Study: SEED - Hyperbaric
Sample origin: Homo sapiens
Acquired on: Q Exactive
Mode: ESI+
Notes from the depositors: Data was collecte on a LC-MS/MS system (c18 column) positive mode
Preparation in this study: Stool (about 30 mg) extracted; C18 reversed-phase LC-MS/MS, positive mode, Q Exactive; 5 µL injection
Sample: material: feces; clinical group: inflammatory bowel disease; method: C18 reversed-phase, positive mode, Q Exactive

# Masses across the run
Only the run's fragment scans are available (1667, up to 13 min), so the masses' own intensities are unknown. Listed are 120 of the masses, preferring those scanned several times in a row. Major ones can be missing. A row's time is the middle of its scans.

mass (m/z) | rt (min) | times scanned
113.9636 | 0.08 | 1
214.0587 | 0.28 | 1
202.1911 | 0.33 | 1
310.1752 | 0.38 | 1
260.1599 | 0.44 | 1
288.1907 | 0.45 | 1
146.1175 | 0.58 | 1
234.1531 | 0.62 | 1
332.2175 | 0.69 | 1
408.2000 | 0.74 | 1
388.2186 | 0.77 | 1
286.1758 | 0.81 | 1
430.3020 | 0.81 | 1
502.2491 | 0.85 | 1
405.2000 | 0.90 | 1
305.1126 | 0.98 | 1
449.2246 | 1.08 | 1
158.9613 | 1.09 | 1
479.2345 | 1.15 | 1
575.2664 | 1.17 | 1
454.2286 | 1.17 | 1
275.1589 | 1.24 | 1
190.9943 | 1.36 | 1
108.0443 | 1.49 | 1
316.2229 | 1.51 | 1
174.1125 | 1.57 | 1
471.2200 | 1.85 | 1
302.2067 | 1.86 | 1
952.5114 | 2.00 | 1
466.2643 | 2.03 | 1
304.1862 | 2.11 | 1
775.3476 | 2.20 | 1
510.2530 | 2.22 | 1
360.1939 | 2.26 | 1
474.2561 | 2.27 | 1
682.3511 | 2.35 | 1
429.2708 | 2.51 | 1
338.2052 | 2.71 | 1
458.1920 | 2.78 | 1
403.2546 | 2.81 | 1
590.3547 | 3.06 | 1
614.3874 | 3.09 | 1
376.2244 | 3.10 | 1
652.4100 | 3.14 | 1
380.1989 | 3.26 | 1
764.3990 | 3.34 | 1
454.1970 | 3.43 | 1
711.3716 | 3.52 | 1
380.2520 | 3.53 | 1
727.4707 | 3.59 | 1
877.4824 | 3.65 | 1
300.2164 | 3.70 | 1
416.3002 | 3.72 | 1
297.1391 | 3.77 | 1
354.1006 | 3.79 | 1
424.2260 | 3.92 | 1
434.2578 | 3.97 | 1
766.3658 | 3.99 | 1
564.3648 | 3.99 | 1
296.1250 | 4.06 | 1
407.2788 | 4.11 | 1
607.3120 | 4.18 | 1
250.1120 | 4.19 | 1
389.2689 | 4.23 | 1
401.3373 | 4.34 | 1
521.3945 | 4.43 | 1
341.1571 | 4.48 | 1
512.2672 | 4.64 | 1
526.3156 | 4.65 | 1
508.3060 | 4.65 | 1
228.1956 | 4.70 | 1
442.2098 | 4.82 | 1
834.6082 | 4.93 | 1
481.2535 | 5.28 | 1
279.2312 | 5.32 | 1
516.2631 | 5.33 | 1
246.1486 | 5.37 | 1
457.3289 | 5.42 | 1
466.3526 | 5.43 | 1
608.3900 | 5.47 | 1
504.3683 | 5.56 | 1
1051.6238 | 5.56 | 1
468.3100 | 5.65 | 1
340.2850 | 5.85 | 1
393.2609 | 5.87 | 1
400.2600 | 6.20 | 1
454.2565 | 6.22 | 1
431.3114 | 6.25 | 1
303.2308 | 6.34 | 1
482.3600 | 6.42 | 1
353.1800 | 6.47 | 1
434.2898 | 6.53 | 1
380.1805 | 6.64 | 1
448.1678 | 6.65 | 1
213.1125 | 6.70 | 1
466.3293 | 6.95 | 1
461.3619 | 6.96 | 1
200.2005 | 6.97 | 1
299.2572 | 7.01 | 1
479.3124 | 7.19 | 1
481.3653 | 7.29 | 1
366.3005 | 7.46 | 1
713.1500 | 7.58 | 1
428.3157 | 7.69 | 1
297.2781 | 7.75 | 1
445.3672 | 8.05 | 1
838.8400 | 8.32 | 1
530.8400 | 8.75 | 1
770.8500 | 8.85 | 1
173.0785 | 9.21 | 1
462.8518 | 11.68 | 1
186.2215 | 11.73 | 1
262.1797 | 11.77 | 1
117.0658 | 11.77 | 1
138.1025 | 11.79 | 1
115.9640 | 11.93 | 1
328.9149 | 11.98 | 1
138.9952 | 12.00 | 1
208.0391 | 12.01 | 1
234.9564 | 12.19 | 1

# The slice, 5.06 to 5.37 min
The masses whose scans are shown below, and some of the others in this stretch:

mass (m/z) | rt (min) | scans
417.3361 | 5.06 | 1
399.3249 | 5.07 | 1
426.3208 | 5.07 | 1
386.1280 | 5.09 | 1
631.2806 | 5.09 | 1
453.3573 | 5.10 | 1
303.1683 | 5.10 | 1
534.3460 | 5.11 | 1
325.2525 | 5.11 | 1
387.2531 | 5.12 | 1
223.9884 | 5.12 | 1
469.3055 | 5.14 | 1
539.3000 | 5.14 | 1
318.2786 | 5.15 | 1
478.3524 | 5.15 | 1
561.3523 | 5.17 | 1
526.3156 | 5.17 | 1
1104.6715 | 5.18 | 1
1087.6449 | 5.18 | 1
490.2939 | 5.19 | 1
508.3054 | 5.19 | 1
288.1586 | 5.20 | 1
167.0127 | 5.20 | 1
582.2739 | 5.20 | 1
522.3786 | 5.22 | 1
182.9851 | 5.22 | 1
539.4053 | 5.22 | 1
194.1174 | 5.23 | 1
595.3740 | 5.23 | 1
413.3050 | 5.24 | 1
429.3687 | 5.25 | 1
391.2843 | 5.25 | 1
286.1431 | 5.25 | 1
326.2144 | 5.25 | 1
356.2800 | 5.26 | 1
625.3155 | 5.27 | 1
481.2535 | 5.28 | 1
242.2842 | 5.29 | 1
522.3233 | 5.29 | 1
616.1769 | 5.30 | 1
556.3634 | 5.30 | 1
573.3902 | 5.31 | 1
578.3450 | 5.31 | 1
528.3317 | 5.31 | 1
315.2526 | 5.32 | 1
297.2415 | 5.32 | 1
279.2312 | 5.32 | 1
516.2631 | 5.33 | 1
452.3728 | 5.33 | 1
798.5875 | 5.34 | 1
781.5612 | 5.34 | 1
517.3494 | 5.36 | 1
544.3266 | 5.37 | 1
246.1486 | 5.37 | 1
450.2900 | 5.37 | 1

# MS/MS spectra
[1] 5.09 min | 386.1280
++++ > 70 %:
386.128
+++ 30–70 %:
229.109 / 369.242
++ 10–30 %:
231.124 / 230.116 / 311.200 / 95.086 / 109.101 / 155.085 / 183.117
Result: C18H20N5O3S+; most likely C18H19N5O3S as [M+H]+. No structure assigned.
Assigned peaks:
  386.128 C18H20N5O3S+ precursor
  231.124 C12H15N4O+ loss of C6H5NO2S
  230.116 C12H14N4O+•
  229.109 C12H13N4O+ loss of C6H7NO2S
  183.117 C14H15+
  155.085 C12H11+
  109.101 C8H13+
  95.086 C7H11+

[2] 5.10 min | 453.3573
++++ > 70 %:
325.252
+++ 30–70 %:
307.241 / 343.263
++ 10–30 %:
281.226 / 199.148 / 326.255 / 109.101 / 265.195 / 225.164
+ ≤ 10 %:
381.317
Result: The ion is C27H49O5+. Much of the strong signal is not assigned to this ion.

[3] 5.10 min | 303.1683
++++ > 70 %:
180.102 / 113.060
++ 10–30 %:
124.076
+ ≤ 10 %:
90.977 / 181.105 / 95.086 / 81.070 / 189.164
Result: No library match. No confident formula. Small ions: 124.076 C7H10NO+, 113.060 C6H9O2+.

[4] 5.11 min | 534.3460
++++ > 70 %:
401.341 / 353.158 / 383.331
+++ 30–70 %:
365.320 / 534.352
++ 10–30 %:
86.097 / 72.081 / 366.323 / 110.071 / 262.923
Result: The ion is C27H52NO7S+. This scan alone may not settle the call.

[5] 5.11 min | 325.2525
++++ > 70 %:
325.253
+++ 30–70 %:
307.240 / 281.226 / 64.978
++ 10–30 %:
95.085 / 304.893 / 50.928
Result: The ion is C23H33O+. This scan alone may not settle the call.

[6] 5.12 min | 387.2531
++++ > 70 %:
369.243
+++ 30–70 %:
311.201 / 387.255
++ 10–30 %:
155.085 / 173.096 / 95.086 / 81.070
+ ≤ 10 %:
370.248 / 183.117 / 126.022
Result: The ion is C24H35O4+.
Assigned peaks:
  387.255 C24H35O4+ precursor
  369.243 C24H33O3+ loss of H2O
  311.201 C21H27O2+ loss of C3H8O2
  183.117 C14H15+
  173.096 C12H13O+
  155.085 C12H11+
  95.086 C7H11+
  81.070 C6H9+

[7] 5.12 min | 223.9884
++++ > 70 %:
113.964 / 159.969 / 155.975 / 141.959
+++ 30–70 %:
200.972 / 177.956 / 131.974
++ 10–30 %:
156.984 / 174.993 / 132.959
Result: Reads as inorganic or metal-containing ion.

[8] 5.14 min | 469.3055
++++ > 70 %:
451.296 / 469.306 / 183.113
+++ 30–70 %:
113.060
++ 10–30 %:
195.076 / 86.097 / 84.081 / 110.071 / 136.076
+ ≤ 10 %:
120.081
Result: Tentative composition C28H41N2O4+.
Assigned peaks:
  469.306 C28H41N2O4+ precursor
  451.296 C28H39N2O3+ loss of H2O
  195.076 C9H11N2O3+
  183.113 C9H15N2O2+
  136.076 C8H10NO+
  120.081 C8H10N+
  113.060 C6H9O2+
  86.097 C5H12N+
  84.081 C5H10N+

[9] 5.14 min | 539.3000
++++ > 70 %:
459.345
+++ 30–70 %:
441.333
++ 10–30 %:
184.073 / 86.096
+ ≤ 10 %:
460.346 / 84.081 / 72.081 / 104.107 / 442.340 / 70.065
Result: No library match. No confident formula. Mass differences fit SO3 to 459.345. Small ions: 104.107 C5H14NO+, 86.096 C5H12N+, 84.081 C5H10N+, 72.081 C4H10N+, 70.065 C4H8N+.

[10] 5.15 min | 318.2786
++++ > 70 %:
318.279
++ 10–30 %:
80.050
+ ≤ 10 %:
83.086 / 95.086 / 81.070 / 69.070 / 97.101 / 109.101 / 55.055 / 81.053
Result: The ion is C21H36NO+.
Assigned peaks:
  318.279 C21H36NO+ precursor
  109.101 C8H13+
  97.101 C7H13+
  95.086 C7H11+
  83.086 C6H11+
  81.070 C6H9+
  80.050 C5H6N+
  69.070 C5H9+

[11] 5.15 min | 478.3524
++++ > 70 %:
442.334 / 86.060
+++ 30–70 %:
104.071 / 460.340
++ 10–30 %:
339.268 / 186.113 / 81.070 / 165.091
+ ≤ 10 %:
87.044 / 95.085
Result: C28H48NO5+; most likely C28H47NO5 as [M+H]+. No structure assigned. Likely class: Steroids and steroid derivatives.
Assigned peaks:
  186.113 C9H16NO3+
  165.091 C10H13O2+
  104.071 C4H10NO2+
  95.085 C7H11+
  87.044 C4H7O2+
  86.060 C4H8NO+
  81.070 C6H9+
Chance of each structure for C28H47NO5 [M+H]+:
  CC(CCC(=O)NCCCC(=O)O)C1CCC2C3CCC4CC(O)CCC4(C)C3CC(O)C12C (in silico) 0.12
  not listed 0.88

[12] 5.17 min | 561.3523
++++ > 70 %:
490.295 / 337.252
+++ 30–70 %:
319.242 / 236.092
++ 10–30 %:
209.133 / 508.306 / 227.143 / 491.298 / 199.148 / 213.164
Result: C31H49N2O7+; most likely C31H45NO7 as [M+NH4]+. No structure assigned.
Assigned peaks:
  508.306 C31H42NO5+ loss of 2 H2O + NH3
  490.295 C31H40NO4+
  337.252 C24H33O+
  319.242 C24H31+
  236.092 C12H14NO4+
  227.143 C16H19O+
  213.164 C16H21+
  209.133 C16H17+
  199.148 C15H19+
Chance of each structure for C31H45NO7 [M+NH4]+:
  CC(CCC(=O)Nc1ccc(O)c(C(=O)O)c1)C1CCC2C3C(O)CC4CC(O)CCC4(C)C3CC(O)C12C (in silico) 0.15
  not listed 0.85

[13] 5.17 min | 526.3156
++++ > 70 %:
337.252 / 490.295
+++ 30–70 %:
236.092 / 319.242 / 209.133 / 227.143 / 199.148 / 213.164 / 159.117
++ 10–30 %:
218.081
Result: Appears at about the same time as scan 12, and the two masses fit one molecule, C31H45NO7, as [M+NH4]+ there and [M+H-H2O]+ here. So this ion is probably C31H44NO6+.
Assigned peaks:
  490.295 C31H40NO4+ loss of 2 H2O
  337.252 C24H33O+ loss of C7H11NO5
  319.242 C24H31+
  236.092 C12H14NO4+
  227.143 C16H19O+
  218.081 C12H12NO3+
  213.164 C16H21+
  209.133 C16H17+
  199.148 C15H19+
  159.117 C12H15+

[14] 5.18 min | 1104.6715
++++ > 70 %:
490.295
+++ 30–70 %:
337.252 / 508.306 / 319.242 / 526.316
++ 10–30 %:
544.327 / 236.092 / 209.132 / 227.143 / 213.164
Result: Elutes with scan 12, and together they fit one molecule, C31H45NO7, as [M+NH4]+ there and [2M+NH4]+ here. That would make the ion C62H94N3O14+.
Assigned peaks:
  508.306 C31H42NO5+
  337.252 C24H33O+
  319.242 C24H31+
  236.092 C12H14NO4+
  227.143 C16H19O+
  213.164 C16H21+
  209.132 C16H17+

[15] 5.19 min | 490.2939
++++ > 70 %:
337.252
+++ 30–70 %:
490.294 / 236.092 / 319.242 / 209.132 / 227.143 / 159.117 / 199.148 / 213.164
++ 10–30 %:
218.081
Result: Tentative composition C31H40NO4+. Another ion of the same compound would help confirm this.
Assigned peaks:
  490.294 C31H40NO4+ precursor
  337.252 C24H33O+ loss of C7H7NO3
  319.242 C24H31+ loss of C7H9NO4
  236.092 C12H14NO4+
  227.143 C16H19O+
  218.081 C12H12NO3+
  213.164 C16H21+
  209.132 C16H17+
  199.148 C15H19+
  159.117 C12H15+

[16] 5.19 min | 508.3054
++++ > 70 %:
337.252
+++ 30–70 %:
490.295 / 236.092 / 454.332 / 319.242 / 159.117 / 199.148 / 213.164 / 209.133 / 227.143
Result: Comes out with scan 12, and together they fit one molecule, C31H45NO7, as [M+NH4]+ there and [M+H-2H2O]+ here. That would make the ion C31H42NO5+.
Assigned peaks:
  490.295 C31H40NO4+ loss of H2O
  337.252 C24H33O+ loss of C7H9NO4
  319.242 C24H31+ loss of C7H11NO5
  236.092 C12H14NO4+
  227.143 C16H19O+
  213.164 C16H21+
  209.133 C16H17+
  199.148 C15H19+
  159.117 C12H15+

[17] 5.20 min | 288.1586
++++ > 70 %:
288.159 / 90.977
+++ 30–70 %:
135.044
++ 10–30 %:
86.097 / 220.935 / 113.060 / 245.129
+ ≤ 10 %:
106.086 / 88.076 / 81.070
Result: Likely Piperanine, O=C(C=CCCc1ccc2c(c1)OCO2)N1CCCCC1 (C17H21NO3, [M+H]+).

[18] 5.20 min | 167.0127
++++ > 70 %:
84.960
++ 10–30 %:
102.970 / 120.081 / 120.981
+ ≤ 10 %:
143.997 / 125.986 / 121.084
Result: Probably not a sample metabolite as such: calcium adduct ion, CaC5H7N2O2+.

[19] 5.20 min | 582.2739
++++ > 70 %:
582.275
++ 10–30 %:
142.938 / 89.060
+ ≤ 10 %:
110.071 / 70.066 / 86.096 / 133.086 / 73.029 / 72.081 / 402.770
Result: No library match. No confident formula. Small ions: 133.086 C6H13O3+, 110.071 C5H8N3+, 89.060 C4H9O2+, 86.096 C5H12N+, 73.029 C3H5O2+, 72.081 C4H10N+, 70.066 C4H8N+.

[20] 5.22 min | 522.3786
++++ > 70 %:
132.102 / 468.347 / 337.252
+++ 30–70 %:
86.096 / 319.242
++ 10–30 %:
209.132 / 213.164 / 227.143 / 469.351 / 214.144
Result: [M+H]+ of C30H51NO6: Leucocholic acid, CC(C)CC(NC(=O)CCC(C)C1CCC2C3C(O)CC4CC(O)CCC4(C)C3CC(O)C12C)C(=O)O, or an isomer much like it. Likely class: Steroids and steroid derivatives.
Assigned peaks:
  468.347 C30H46NO3+ loss of 3 H2O
  227.143 C16H19O+
  214.144 C11H20NO3+
  213.164 C16H21+
  209.132 C16H17+
  132.102 C6H14NO2+
  86.096 C5H12N+
Chance of each structure for C30H51NO6 [M+H]+:
  Leucocholic acid, CC(C)CC(NC(=O)CCC(C)C1CCC2C3C(O)CC4CC(O)CCC4(C)C3CC(O)C12C)C(=O)O 0.08
  Ile-CA, CCC(C)C(NC(=O)CCC(C)C1CCC2C3C(O)CC4CC(O)CCC4(C)C3CC(O)C12C)C(=O)O 0.06
  CC(CCC(=O)NCCCCCC(=O)O)C1CCC2C3C(O)CC4CC(O)CCC4(C)C3CC(O)C12C 0.06
  CCC(C)C(NC(=O)CCC(C)C1CCC2C3CC(O)C4CC(O)CCC4(C)C3CC(O)C12C)C(=O)O 0.03
  COC(=O)C(NC(=O)CCC(C)C1CCC2C3C(O)CC4CC(O)CCC4(C)C3CC(O)C12C)C(C)C 0.03
  not listed 0.74

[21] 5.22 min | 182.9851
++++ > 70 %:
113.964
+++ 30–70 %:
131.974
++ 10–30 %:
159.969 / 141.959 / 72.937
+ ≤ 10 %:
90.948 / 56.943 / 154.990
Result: Reads as inorganic or metal-containing ion.

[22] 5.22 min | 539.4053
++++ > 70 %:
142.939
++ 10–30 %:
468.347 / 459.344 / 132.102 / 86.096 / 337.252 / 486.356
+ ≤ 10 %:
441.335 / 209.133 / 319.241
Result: Comes out with scan 20, and together they fit one molecule, C30H51NO6, as [M+H]+ there and [M+NH4]+ here. The ion is then C30H55N2O6+.

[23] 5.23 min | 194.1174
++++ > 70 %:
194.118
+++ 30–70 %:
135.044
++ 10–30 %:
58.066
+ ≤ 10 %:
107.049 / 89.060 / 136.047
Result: Tentatively (4-carboxyphenyl)methyl-trimethylazanium, C[N+](C)(C)Cc1ccc(C(=O)O)cc1 (C11H16NO2, [M]+).
Assigned peaks:
  194.118 C11H16NO2+ precursor
  135.044 C8H7O2+ loss of C3H9N
  107.049 C7H7O+ loss of C4H9NO
  58.066 C3H8N+ loss of C8H8O2
Chance of each structure for C11H16NO2 [M]+:
  (4-carboxyphenyl)methyl-trimethylazanium, C[N+](C)(C)Cc1ccc(C(=O)O)cc1 0.58
  (3-carboxyphenyl)methyl-trimethylazanium, C[N+](C)(C)Cc1cccc(C(=O)O)c1 0.06
  not listed 0.36

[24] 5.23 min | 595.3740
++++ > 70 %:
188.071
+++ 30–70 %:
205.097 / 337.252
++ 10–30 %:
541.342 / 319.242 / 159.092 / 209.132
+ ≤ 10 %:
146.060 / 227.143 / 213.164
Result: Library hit: Trp-CA; C35H50N2O6; [M+H]+; CC(CCC(=O)NC(Cc1c[nH]c2ccccc12)C(=O)O)C1CCC2C3C(O)CC4CC(O)CCC4(C)C3CC(O)C12C.
Assigned peaks:
  541.342 C35H45N2O3+ loss of 3 H2O
  337.252 C24H33O+
  319.242 C24H31+
  227.143 C16H19O+
  213.164 C16H21+
  209.132 C16H17+
  205.097 C11H13N2O2+
  188.071 C11H10NO2+
  159.092 C10H11N2+ tryptophan immonium
  146.060 C9H8NO+

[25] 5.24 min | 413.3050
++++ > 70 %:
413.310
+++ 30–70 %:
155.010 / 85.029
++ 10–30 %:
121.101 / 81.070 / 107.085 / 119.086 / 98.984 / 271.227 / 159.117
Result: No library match. No confident formula. Small ions: 159.117 C12H15+, 121.101 C9H13+, 119.086 C9H11+, 107.085 C8H11+, 85.029 C4H5O2+, 81.070 C6H9+.

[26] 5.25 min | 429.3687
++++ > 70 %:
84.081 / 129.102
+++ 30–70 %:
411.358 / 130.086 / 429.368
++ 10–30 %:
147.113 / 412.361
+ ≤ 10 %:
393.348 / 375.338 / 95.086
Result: Tentatively 6-amino-2-(12-hydroxyoctadecanoylamino)hexanoic acid, CCCCCCC(O)CCCCCCCCCCC(=O)NC(CCCCN)C(=O)O or a related isomer (C24H48N2O4, [M+H]+). Likely class: Carboxylic acids and derivatives.
Assigned peaks:
  429.368 C24H49N2O4+ precursor
  411.358 C24H47N2O3+ loss of H2O
  147.113 C6H15N2O2+
  130.086 C6H12NO2+
  129.102 C6H13N2O+
  84.081 C5H10N+
Chance of each structure for C24H48N2O4 [M+H]+:
  6-amino-2-(12-hydroxyoctadecanoylamino)hexanoic acid, CCCCCCC(O)CCCCCCCCCCC(=O)NC(CCCCN)C(=O)O 0.26
  CCCCCCC(O)CCCCCCCCCCC(=O)NCCCCC(N)C(=O)O (in silico) 0.03
  not listed 0.71

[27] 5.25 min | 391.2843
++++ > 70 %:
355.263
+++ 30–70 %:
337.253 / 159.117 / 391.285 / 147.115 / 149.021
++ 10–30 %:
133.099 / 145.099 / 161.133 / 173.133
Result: C24H39O4+; most likely C24H38O4 as [M+H]+. No structure assigned. Likely class: Steroids and steroid derivatives.
Assigned peaks:
  391.285 C24H39O4+ precursor
  355.263 C24H35O2+ loss of 2 H2O
  337.253 C24H33O+ loss of 3 H2O
  173.133 C13H17+
  161.133 C12H17+
  159.117 C12H15+
Chance of each structure:
  CC(CCC(=O)O)C1CCC2C3CC(=O)C4CC(O)CCC4(C)C3CCC12C as [M+H]+ 0.16
  3beta,7beta-Dihydroxychol-5-en-24-oic Acid, CC(CCC(=O)O)C1CCC2C3C(O)C=C4CC(O)CCC4(C)C3CCC12C as [M+H]+ 0.06
  Muricholic acid, CC(CCC(=O)O)C1CCC2C3C(O)C(O)C4CC(O)CCC4(C)C3CCC12C as [M+H-H2O]+ 0.04
  12alpha-hydroxy-3-oxo-5beta-cholan-24-oate, CC(CCC(=O)O)C1CCC2C3CCC4CC(=O)CCC4(C)C3CC(O)C12C as [M+H]+ 0.04
  not listed 0.70

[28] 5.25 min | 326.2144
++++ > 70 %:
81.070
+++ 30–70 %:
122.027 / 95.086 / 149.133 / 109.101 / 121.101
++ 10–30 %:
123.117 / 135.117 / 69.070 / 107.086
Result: Likely S-farnesylcysteine, CC(C)=CCCC(C)=CCCC(C)=CCSCC(N)C(=O)O (C18H31NO2S, [M+H]+).
Assigned peaks:
  149.133 C11H17+ loss of C7H15NO2S
  135.117 C10H15+ loss of C8H17NO2S
  123.117 C9H15+
  122.027 C3H8NO2S+
  121.101 C9H13+
  109.101 C8H13+
  107.086 C8H11+
  95.086 C7H11+
  81.070 C6H9+
  69.070 C5H9+
Chance of each structure for C18H31NO2S [M+H]+:
  S-farnesylcysteine, CC(C)=CCCC(C)=CCCC(C)=CCSCC(N)C(=O)O 0.70
  CC(C)=CCCC(C)=CCCC(C)=CCNC(CS)C(=O)O 0.08
  not listed 0.22

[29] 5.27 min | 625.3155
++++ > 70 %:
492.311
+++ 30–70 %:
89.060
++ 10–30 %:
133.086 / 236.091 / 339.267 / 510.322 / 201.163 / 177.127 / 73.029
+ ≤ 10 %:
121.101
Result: C31H49N2O9S+; most likely C31H45NO9S as [M+NH4]+. No structure assigned. This scan alone may not settle the call.
Assigned peaks:
  339.267 C24H35O+
  236.091 C12H14NO4+
  201.163 C15H21+
  177.127 C12H17O+
  121.101 C9H13+
  73.029 C3H5O2+
Chance of each structure for C31H45NO9S [M+NH4]+:
  CC(CCC(=O)Nc1ccc(O)c(C(=O)O)c1)C1CCC2C3C(O)CC4CC(OS(=O)(=O)O)CCC4(C)C3CCC12C (in silico) 0.10
  CC(CCC(=O)Nc1ccc(O)c(C(=O)O)c1)C1CCC2C3C(OS(=O)(=O)O)CC4CC(O)CCC4(C)C3CCC12C (in silico) 0.03
  not listed 0.87

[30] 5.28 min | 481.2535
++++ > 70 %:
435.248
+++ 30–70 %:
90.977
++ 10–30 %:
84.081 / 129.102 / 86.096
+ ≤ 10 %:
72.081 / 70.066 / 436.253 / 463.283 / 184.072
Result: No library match. No confident formula. Mass differences fit CH2O2 to 435.248. Small ions: 129.102 C6H13N2O+, 86.096 C5H12N+, 84.081 C5H10N+, 72.081 C4H10N+, 70.066 C4H8N+.

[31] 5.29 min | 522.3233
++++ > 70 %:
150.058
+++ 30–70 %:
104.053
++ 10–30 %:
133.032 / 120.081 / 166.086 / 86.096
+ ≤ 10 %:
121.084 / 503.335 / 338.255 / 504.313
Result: C29H48NO5S+; most likely C29H47NO5S as [M+H]+. No structure assigned. Likely class: Steroids and steroid derivatives.
Assigned peaks:
  504.313 C29H46NO4S+ loss of H2O
  166.086 C9H12NO2+
  150.058 C5H12NO2S+
  133.032 C5H9O2S+
  120.081 C8H10N+
  104.053 C4H10NS+
  86.096 C5H12N+
Chance of each structure for C29H47NO5S [M+H]+:
  7-oxomethioninolithocholic acid, CSCCC(NC(=O)CCC(C)C1CCC2C3C(=O)CC4CC(O)CCC4(C)C3CCC12C)C(=O)O 0.22
  not listed 0.78

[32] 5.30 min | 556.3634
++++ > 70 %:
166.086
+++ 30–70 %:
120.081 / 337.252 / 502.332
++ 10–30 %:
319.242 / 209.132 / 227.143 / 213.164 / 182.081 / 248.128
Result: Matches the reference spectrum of Phe-CA. Formula C33H49NO6, ion [M+H]+, structure CC(CCC(=O)NC(Cc1ccccc1)C(=O)O)C1CCC2C3C(O)CC4CC(O)CCC4(C)C3CC(O)C12C.
Assigned peaks:
  502.332 C33H44NO3+ loss of 3 H2O
  337.252 C24H33O+
  319.242 C24H31+
  248.128 C14H18NO3+
  227.143 C16H19O+
  213.164 C16H21+
  209.132 C16H17+
  166.086 C9H12NO2+
  120.081 C8H10N+ phenylalanine immonium

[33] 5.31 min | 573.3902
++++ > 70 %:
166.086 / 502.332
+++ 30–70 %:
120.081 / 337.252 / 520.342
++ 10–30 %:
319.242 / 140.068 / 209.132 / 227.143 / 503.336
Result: Comes out with scan 32, and together they fit one molecule, C33H49NO6, as [M+H]+ there and [M+NH4]+ here. C33H49NO6, [M+NH4]+: Phe-CA or an isomer (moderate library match). CC(CCC(=O)NC(Cc1ccccc1)C(=O)O)C1CCC2C3C(O)CC4CC(O)CCC4(C)C3CC(O)C12C.
Assigned peaks:
  520.342 C33H46NO4+ loss of 2 H2O + NH3
  502.332 C33H44NO3+
  337.252 C24H33O+
  319.242 C24H31+
  227.143 C16H19O+
  209.132 C16H17+
  166.086 C9H12NO2+
  120.081 C8H10N+

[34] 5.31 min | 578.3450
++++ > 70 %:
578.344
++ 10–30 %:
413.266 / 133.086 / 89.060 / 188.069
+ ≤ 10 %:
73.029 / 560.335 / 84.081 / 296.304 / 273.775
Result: Appears at about the same time as scan 32, and the two masses fit one molecule, C33H49NO6, as [M+H]+ there and [M+Na]+ here. Likely Phe-CA, CC(CCC(=O)NC(Cc1ccccc1)C(=O)O)C1CCC2C3C(O)CC4CC(O)CCC4(C)C3CC(O)C12C or a close isomer (C33H49NO6, [M+Na]+).
Assigned peaks:
  578.344 C33H49NNaO6+ precursor
  560.335 C33H47NNaO5+ loss of H2O
  413.266 C24H38NaO4+ loss of C9H11NO2
  188.069 C9H11NNaO2+
  84.081 C5H10N+
  73.029 C3H5O2+
Chance of each structure for C33H49NO6 [M+Na]+:
  Phe-CA, CC(CCC(=O)NC(Cc1ccccc1)C(=O)O)C1CCC2C3C(O)CC4CC(O)CCC4(C)C3CC(O)C12C 0.16
  CC(CCC(=O)NCC(=O)OCc1ccccc1)C1CCC2C3C(O)CC4CC(O)CCC4(C)C3CC(O)C12C 0.11
  COC(=O)C(NC(=O)CCC(C)C1CCC2C3C(O)CC4CC(O)CCC4(C)C3CC(O)C12C)c1ccccc1 0.06
  not listed 0.67

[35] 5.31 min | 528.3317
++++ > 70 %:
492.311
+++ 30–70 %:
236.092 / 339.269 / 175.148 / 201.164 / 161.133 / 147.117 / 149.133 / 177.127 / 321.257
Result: C31H46NO6+; most likely C31H45NO6 as [M+H]+. No structure assigned. Likely class: Steroids and steroid derivatives.
Assigned peaks:
  492.311 C31H42NO4+ loss of 2 H2O
  339.269 C24H35O+ loss of C7H11NO5
  321.257 C24H33+
  236.092 C12H14NO4+
  201.164 C15H21+
  177.127 C12H17O+
  175.148 C13H19+
  161.133 C12H17+
  149.133 C11H17+
  147.117 C11H15+
Chance of each structure for C31H45NO6 [M+H]+:
  CC(CCC(=O)Nc1ccc(O)c(C(=O)O)c1)C1CCC2C3CCC4CC(O)CCC4(C)C3CC(O)C12C (in silico) 0.15
  CC(CCC(=O)Nc1ccc(O)c(C(=O)O)c1)C1CCC2C3C(O)CC4CC(O)CCC4(C)C3CCC12C 0.06
  not listed 0.79

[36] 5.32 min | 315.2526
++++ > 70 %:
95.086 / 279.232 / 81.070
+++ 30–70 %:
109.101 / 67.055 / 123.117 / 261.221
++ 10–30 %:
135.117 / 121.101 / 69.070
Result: C18H35O4+; most likely C18H34O4 as [M+H]+. No structure assigned.
Assigned peaks:
  279.232 C18H31O2+ loss of 2 H2O
  261.221 C18H29O+ loss of 3 H2O
  135.117 C10H15+
  123.117 C9H15+ loss of C9H20O4
  121.101 C9H13+
  109.101 C8H13+
  95.086 C7H11+
  81.070 C6H9+
  69.070 C5H9+
  67.055 C5H7+
Chance of each structure for C18H34O4 [M+H]+:
  18-hydroxy-(9,10)-epoxy-octadecanoate, O=C(O)CCCCCCCC1OC1CCCCCCCCO 0.10
  not listed 0.90

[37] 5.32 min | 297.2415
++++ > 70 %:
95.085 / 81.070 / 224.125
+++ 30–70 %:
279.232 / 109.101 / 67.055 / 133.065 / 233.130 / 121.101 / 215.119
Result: Comes out with scan 36, and together they fit one molecule, C18H34O4, as [M+H]+ there and [M+H-H2O]+ here. From this scan alone: A weak lead: FA 18:2;O, C18H32O3, [M+H]+.
Assigned peaks:
  279.232 C18H31O2+ loss of H2O
  133.065 C9H9O+
  121.101 C9H13+ loss of C9H20O3
  109.101 C8H13+ loss of C10H20O3
  95.085 C7H11+
  81.070 C6H9+
  67.055 C5H7+

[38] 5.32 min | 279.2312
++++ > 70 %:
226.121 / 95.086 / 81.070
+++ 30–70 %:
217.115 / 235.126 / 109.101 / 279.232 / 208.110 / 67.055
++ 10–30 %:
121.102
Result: Elutes with scan 37, and the two masses fit one molecule, C18H32O3, as [M+H]+ there and [M+H-H2O]+ here. The ion is then C18H31O2+.
Assigned peaks:
  279.232 C18H31O2+ precursor
  121.102 C9H13+ loss of C9H18O2
  109.101 C8H13+ loss of C10H18O2
  95.086 C7H11+ loss of C11H20O2
  81.070 C6H9+ loss of C12H22O2
  67.055 C5H7+

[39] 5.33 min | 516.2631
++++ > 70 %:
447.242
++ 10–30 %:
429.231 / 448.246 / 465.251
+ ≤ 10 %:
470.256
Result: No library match. Ranked ion formulas (unconfirmed): C25H42NO8S+, score 0.63. Top candidate: [M+H]+ of C25H41NO8S. If C25H42NO8S+: peaks explained: 447.242 C22H39O7S+, 429.231 C22H37O6S+.

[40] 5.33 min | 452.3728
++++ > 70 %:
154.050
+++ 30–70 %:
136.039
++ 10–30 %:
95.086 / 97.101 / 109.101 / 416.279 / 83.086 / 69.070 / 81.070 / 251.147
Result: Tentative composition C27H50NO4+.
Assigned peaks:
  154.050 C7H8NO3+
  136.039 C7H6NO2+
  109.101 C8H13+
  97.101 C7H13+
  95.086 C7H11+
  83.086 C6H11+
  81.070 C6H9+
  69.070 C5H9+

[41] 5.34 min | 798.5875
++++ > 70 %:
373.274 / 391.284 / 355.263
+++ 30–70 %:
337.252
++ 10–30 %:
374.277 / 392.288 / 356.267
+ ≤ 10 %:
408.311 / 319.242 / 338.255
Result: Tentatively 7alpha-hydroxy-3-oxo-5beta-cholan-24-oate, CC(CCC(=O)O)C1CCC2C3C(O)CC4CC(=O)CCC4(C)C3CCC12C or a related isomer (C24H38O4, [2M+NH4]+). Likely class: Steroids and steroid derivatives. Another ion of the same compound would help confirm this.
Assigned peaks:
  408.311 C24H42NO4+
  391.284 C24H39O4+
  373.274 C24H37O3+
  355.263 C24H35O2+
  337.252 C24H33O+
  319.242 C24H31+

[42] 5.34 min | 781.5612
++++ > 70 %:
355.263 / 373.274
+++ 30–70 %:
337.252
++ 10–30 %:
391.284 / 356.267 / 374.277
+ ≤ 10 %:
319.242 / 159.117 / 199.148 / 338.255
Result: Elutes with scan 41, and together they fit one molecule, C24H38O4, as [2M+NH4]+ there and [2M+H]+ here. That would make the ion C48H77O8+.
Assigned peaks:
  391.284 C24H39O4+
  373.274 C24H37O3+
  355.263 C24H35O2+
  337.252 C24H33O+
  319.242 C24H31+
  199.148 C15H19+
  159.117 C12H15+

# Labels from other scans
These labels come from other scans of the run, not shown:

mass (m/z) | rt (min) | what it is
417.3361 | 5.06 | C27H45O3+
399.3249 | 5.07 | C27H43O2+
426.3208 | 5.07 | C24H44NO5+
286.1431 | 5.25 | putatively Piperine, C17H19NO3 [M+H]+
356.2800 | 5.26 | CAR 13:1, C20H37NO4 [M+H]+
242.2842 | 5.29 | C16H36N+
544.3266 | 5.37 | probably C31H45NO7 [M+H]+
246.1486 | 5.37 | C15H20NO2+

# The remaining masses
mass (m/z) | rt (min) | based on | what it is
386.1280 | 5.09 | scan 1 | probably C18H19N5O3S [M+H]+
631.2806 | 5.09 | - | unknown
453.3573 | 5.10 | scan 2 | probably C27H49O5+ (the spectrum may be mixed)
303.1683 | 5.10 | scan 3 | unknown
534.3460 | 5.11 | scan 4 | probably C27H52NO7S+
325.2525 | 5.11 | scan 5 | probably C23H33O+
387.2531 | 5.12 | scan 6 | C24H35O4+
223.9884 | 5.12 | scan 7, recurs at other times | probably an inorganic or metal-containing ion (perhaps background, or a peak's tail)
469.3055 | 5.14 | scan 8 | tentatively C28H41N2O4+
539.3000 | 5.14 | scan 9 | unknown
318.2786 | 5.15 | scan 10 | C21H36NO+
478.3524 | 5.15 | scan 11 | probably C28H47NO5 [M+H]+
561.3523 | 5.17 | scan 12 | probably C31H45NO7 [M+NH4]+
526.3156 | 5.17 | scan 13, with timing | probably [M+H-H2O]+ of the molecule that gives 561.3523 (C31H45NO7)
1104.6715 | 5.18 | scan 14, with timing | probably [2M+NH4]+ of the molecule that gives 561.3523 (C31H45NO7)
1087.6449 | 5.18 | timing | probably [2M+H]+ of the molecule that gives 561.3523 (C31H45NO7)
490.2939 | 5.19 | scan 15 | tentatively C31H40NO4+
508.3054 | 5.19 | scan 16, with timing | probably [M+H-2H2O]+ of the molecule that gives 561.3523 (C31H45NO7)
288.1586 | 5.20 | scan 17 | likely Piperanine, C17H21NO3 [M+H]+
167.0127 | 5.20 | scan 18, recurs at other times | probably a calcium adduct ion (perhaps background, or a peak's tail)
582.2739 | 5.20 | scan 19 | unknown
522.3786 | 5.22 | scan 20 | Leucocholic acid or an isomer, C30H51NO6 [M+H]+
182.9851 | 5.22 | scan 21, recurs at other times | probably an inorganic or metal-containing ion (perhaps background, or a peak's tail)
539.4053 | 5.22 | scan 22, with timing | probably [M+NH4]+ of the molecule that gives 522.3786 (Leucocholic acid or an isomer)
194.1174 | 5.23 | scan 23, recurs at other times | tentatively (4-carboxyphenyl)methyl-trimethylazanium, C11H16NO2 [M]+, usually a lab contaminant (perhaps background, or a peak's tail)
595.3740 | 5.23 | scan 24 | putatively Trp-CA, C35H50N2O6 [M+H]+
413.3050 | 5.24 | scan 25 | unknown
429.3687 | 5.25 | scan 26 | tentatively 6-amino-2-(12-hydroxyoctadecanoylamino)hexanoic acid or an isomer, C24H48N2O4 [M+H]+
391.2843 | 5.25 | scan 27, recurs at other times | probably C24H38O4 [M+H]+ (perhaps background, or a peak's tail)
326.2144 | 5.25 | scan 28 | likely S-farnesylcysteine, C18H31NO2S [M+H]+
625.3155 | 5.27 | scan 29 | probably C31H45NO9S [M+NH4]+
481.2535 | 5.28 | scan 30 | unknown
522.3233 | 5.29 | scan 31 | probably C29H47NO5S [M+H]+
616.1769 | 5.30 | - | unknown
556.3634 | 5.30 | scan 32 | putatively Phe-CA, C33H49NO6 [M+H]+
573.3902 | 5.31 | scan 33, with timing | probably [M+NH4]+ of the molecule that gives 556.3634 (putatively Phe-CA)
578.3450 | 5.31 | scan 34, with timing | probably [M+Na]+ of the molecule that gives 556.3634 (putatively Phe-CA)
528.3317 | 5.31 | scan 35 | probably C31H45NO6 [M+H]+
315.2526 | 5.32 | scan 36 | probably C18H34O4 [M+H]+
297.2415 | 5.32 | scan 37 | tentatively FA 18:2;O, C18H32O3 [M+H]+
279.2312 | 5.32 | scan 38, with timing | probably [M+H-H2O]+ of the molecule that gives 297.2415 (tentatively FA 18:2;O)
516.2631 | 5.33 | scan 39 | unknown
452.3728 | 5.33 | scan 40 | tentatively C27H50NO4+
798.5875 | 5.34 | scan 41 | tentatively 7alpha-hydroxy-3-oxo-5beta-cholan-24-oate or an isomer, C24H38O4 [2M+NH4]+
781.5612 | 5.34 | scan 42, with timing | probably [2M+H]+ of the molecule that gives 798.5875 (tentatively 7alpha-hydroxy-3-oxo-5beta-cholan-24-oate or an isomer)
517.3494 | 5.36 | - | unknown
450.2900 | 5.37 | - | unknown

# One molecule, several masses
- At 5.17 min, 5 masses probably come from one molecule, C31H45NO7: 561.3523 [M+NH4]+, 526.3156 [M+H-H2O]+, 508.3054 [M+H-2H2O]+, 1087.6449 [2M+H]+ and 1104.6715 [2M+NH4]+.
- At 5.22 min, 2 masses probably come from one molecule, Leucocholic acid or an isomer (C30H51NO6): 522.3786 [M+H]+ and 539.4053 [M+NH4]+.
- At 5.30 min, 3 masses probably come from one molecule, putatively Phe-CA (C33H49NO6): 556.3634 [M+H]+, 578.3450 [M+Na]+ and 573.3902 [M+NH4]+.
- At 5.32 min, 2 masses probably come from one molecule, tentatively FA 18:2;O (C18H32O3): 297.2415 [M+H]+ and 279.2312 [M+H-H2O]+.
- At 5.34 min, 2 masses probably come from one molecule, tentatively 7alpha-hydroxy-3-oxo-5beta-cholan-24-oate or an isomer (C24H38O4): 798.5875 [2M+NH4]+ and 781.5612 [2M+H]+.